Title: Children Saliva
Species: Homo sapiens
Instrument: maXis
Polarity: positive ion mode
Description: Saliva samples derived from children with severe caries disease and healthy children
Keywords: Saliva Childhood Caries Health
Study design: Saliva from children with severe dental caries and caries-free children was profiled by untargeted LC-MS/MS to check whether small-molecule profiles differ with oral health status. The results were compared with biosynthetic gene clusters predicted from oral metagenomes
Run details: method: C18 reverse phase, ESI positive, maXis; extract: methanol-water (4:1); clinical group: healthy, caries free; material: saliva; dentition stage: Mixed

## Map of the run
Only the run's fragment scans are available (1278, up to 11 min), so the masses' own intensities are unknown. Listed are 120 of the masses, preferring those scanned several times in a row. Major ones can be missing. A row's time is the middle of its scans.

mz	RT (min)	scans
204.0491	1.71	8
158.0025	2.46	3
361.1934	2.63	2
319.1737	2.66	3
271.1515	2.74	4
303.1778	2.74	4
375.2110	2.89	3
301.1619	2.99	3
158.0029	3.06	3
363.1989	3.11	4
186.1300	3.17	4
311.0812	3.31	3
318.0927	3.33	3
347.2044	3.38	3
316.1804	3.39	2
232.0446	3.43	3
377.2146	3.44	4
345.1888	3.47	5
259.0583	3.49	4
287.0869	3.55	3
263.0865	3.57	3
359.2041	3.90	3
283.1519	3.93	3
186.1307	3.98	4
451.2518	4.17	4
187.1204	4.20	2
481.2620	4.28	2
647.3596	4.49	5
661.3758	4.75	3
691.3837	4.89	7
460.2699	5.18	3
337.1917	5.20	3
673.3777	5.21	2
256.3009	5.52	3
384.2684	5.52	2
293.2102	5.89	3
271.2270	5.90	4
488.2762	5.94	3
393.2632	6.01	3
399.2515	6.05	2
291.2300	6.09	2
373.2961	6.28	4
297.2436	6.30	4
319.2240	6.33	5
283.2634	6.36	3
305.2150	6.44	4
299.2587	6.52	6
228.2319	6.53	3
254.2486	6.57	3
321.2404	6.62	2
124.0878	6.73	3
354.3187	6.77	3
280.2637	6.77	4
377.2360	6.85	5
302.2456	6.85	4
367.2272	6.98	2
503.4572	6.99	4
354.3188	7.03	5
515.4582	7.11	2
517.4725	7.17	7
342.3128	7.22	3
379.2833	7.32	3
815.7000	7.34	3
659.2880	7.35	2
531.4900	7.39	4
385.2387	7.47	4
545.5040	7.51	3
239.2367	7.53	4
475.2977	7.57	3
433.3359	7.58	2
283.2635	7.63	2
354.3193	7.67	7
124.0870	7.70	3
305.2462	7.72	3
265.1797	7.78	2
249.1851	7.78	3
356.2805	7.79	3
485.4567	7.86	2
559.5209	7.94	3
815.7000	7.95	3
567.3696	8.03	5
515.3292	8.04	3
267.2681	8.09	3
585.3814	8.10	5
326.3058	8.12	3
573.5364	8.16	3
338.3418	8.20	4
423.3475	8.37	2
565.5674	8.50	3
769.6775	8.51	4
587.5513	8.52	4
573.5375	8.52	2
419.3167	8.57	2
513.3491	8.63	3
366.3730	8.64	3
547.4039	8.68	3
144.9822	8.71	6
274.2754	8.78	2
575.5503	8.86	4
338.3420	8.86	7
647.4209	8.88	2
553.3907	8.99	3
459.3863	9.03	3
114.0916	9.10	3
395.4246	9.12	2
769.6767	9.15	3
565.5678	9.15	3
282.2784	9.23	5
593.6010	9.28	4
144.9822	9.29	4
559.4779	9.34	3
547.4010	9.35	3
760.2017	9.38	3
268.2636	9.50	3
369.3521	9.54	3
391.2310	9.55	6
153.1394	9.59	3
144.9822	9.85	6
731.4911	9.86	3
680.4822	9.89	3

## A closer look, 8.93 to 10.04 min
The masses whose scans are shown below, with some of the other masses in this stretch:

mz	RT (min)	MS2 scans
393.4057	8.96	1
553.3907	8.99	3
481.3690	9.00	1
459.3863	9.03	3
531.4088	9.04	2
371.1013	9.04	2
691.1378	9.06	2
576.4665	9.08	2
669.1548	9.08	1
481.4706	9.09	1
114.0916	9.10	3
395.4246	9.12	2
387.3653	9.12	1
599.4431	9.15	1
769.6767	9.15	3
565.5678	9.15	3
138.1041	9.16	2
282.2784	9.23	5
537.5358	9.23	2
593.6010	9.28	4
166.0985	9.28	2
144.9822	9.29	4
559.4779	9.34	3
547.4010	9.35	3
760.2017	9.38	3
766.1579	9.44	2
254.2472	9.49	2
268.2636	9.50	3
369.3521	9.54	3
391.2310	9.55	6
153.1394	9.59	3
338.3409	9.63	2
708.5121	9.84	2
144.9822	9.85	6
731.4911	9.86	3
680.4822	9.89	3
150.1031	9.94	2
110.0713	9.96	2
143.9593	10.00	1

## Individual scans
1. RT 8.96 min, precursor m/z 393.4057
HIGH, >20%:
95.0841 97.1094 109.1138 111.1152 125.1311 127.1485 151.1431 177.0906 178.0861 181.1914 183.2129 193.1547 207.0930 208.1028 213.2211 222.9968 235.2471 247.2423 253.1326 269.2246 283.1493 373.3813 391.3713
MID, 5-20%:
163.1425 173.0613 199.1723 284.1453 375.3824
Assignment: By mass alone: 127.1485 C9H19+.

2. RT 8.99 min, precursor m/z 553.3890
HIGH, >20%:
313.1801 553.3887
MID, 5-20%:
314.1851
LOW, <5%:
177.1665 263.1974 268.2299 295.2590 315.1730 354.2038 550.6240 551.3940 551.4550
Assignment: Ion formula probably C30H58NaO5S+.
Candidates for C30H58O5S [M+Na]+, with the chance of each: Didodecyl 3,3'-sulphinylbispropionate, CCCCCCCCCCCCOC(=O)CC[S+]([O-])CCC(=O)OCCCCCCCCCCCC: 0.35; none of these: 0.65
Peaks: 263.1974: C15H28NaO2+; 313.1801: C15H30NaO3S+; 553.3887: C30H58NaO5S+ precursor

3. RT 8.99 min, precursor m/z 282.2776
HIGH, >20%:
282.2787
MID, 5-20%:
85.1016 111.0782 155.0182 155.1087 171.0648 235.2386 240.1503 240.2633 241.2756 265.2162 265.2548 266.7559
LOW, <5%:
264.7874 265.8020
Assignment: Ion formula probably C18H36NO+. This scan alone may not settle the call.

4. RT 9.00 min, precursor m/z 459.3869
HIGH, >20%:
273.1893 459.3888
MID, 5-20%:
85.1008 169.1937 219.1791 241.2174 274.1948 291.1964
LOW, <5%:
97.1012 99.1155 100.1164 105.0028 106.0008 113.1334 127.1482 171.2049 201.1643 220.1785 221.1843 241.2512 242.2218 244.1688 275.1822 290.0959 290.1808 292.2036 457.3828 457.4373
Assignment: Ion formula probably C27H55O3S+.
Candidates for C27H54O3S [M+H]+, with the chance of each: CCCCCCCCCCCCOC(=O)CCS(=O)CCCCCCCCCCCC (in silico): 0.13; none of these: 0.87
Peaks: 85.1008: C6H13+; 113.1334: C8H17+; 127.1482: C9H19+; 219.1791: C12H27OS+; 241.2174: C15H29O2+; 273.1893: C15H29O2S+ loss of C12H26O; 459.3888: C27H55O3S+ precursor

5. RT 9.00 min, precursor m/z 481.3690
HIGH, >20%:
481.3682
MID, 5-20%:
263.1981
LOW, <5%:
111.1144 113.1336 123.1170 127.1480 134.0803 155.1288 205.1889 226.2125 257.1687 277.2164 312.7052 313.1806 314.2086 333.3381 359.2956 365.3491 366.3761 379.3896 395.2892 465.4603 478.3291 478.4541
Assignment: Ion formula probably C27H54NaO3S+. Another ion of the same compound would help confirm this.

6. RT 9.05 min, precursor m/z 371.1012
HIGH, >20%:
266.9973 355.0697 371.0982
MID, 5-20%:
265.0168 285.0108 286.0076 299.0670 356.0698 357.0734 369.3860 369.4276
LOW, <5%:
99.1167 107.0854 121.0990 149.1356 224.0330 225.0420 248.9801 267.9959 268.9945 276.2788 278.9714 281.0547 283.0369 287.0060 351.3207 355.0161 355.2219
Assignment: Reads as siloxane background ion. This scan alone may not settle the call.

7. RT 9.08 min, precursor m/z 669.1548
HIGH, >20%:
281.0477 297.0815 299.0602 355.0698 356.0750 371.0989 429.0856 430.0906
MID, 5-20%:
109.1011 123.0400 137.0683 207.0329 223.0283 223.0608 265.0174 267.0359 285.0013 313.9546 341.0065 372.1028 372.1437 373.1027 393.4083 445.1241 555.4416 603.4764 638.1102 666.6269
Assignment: Neutral losses: CH5N to 638.1102. By mass alone: 109.1011 C8H13+.

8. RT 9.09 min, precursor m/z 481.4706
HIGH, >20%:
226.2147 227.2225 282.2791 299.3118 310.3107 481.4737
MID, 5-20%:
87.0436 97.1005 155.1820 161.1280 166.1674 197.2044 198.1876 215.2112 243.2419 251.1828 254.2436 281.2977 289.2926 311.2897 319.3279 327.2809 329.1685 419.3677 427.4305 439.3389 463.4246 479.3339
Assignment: By mass alone: 97.1005 C7H13+, 87.0436 C4H7O2+.

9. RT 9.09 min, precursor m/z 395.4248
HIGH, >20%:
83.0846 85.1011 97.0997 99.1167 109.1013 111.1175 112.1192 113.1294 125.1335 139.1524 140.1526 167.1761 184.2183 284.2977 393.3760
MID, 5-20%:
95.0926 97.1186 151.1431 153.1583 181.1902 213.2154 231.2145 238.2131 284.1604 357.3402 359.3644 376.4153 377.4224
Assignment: Ion formula probably C27H55O+. This scan alone may not settle the call. Much of the strong signal is not assigned to this ion.

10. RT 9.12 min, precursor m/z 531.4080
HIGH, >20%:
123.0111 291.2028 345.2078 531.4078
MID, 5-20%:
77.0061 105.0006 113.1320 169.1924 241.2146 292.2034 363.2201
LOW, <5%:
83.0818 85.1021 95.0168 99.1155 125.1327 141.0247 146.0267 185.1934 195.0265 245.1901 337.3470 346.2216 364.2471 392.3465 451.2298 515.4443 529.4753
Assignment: Likely formula C30H58O5S ([M+H]+, ion C30H59O5S+). Likely class: Carboxylic acids and derivatives.
Candidates for C30H58O5S [M+H]+, with the chance of each: Didodecyl 3,3'-sulphinylbispropionate, CCCCCCCCCCCCOC(=O)CC[S+]([O-])CCC(=O)OCCCCCCCCCCCC: 0.08; CCCCCCCCCCCCOC(=O)CCSCC(O)C(=O)OCCCCCCCCCCCC: 0.06; CCCCCCCCCCCCOC(=O)CCSCCC(=O)OCCCCCCC(O)CCCCC: 0.04; none of these: 0.82
Peaks: 77.0061: C2H5OS+; 85.1021: C6H13+; 95.0168: C2H7O2S+; 105.0006: C3H5O2S+; 113.1320: C8H17+; 123.0111: C3H7O3S+; 125.1327: C9H17+; 241.2146: C15H29O2+; 245.1901: C17H25O+; 337.3470: C23H45O+ loss of C7H14O4S; 345.2078: C18H33O4S+ loss of C12H26O; 363.2201: C18H35O5S+ loss of C12H24; 531.4078: C30H59O5S+ precursor

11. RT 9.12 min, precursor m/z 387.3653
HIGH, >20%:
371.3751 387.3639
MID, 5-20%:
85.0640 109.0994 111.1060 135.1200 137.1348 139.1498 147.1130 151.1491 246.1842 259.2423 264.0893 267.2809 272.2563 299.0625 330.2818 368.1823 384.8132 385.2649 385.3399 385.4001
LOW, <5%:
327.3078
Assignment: Ion formula probably C27H47O+. This scan alone may not settle the call.

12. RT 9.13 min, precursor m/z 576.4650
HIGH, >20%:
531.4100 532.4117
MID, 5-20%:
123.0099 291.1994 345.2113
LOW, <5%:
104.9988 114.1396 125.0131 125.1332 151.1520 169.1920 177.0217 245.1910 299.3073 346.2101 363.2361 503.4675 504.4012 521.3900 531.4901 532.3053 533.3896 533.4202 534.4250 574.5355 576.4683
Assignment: Ion formula probably C32H66NO5S+. This scan alone may not settle the call.
Peaks: 123.0099: C3H7O3S+; 177.0217: C6H9O4S+; 245.1910: C17H25O+; 291.1994: C15H31O3S+; 531.4100: C30H59O5S+ loss of C2H7N; 576.4683: C32H66NO5S+ precursor

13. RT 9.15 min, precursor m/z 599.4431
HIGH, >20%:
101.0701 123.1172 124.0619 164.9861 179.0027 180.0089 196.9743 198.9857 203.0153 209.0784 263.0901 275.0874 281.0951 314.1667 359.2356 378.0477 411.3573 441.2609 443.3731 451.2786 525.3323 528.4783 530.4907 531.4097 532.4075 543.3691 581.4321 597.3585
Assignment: Neutral losses: H2O to 581.4321. By mass alone: 123.1172 C9H15+, 101.0701 C4H9N2O+.

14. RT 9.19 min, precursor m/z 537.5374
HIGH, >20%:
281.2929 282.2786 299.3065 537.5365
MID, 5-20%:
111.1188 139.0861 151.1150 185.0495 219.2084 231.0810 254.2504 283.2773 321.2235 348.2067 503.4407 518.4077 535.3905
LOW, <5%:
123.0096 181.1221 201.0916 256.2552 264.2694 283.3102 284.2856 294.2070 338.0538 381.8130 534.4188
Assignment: Ion formula probably C34H69N2O2+. Likely class: Fatty Acyls.
Candidates for C34H68N2O2 [M+H]+, with the chance of each: N-[2-(hexadecanoylamino)ethyl]hexadecanamide, CCCCCCCCCCCCCCCC(=O)NCCNC(=O)CCCCCCCCCCCCCCC: 0.38; none of these: 0.62
Peaks: 139.0861: C7H11N2O+; 181.1221: C11H17O2+; 264.2694: C18H34N+; 281.2929: C18H37N2+; 282.2786: C18H36NO+; 283.3102: C18H39N2+; 299.3065: C18H39N2O+; 537.5365: C34H69N2O2+ precursor

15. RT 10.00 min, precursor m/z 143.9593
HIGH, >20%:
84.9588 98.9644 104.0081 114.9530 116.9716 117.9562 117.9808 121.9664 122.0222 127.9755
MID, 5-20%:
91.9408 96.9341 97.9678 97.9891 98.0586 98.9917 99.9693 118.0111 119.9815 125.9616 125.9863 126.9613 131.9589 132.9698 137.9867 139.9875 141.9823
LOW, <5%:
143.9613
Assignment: Reads as inorganic or metal-containing ion. This scan alone may not settle the call.

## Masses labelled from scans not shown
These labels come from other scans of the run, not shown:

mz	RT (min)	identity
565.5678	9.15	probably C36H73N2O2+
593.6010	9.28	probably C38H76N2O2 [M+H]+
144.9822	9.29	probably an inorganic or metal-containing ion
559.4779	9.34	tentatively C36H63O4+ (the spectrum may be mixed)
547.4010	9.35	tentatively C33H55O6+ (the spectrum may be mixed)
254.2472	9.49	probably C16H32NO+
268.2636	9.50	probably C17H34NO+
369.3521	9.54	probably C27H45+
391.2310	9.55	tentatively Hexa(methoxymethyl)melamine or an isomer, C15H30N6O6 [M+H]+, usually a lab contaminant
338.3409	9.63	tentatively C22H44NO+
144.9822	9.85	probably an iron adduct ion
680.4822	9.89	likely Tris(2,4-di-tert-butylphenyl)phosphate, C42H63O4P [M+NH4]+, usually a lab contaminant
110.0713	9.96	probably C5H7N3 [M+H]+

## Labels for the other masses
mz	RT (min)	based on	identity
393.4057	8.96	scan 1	unknown
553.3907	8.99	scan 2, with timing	probably [M+Na]+ of the molecule that gives 531.4088 (C30H58O5S)
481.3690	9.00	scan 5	tentatively C27H54NaO3S+
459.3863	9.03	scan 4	tentatively C27H55O3S+
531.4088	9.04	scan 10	probably C30H58O5S [M+H]+
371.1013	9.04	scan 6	probably a siloxane background ion
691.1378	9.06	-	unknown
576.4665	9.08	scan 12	tentatively C32H66NO5S+
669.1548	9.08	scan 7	unknown
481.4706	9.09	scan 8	unknown
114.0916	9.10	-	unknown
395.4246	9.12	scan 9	tentatively C27H55O+ (the spectrum may be mixed)
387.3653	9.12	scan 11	tentatively C27H47O+
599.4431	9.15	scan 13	unknown
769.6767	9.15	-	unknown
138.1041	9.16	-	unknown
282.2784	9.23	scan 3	tentatively C18H36NO+
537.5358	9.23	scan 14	tentatively C34H69N2O2+
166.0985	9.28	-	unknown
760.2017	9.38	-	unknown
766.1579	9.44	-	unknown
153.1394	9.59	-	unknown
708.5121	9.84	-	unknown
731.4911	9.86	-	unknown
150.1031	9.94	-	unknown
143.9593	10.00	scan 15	probably an inorganic or metal-containing ion

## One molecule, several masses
- At 9.04 min, 2 masses probably come from one molecule, C30H58O5S: 531.4088 [M+H]+ and 553.3907 [M+Na]+.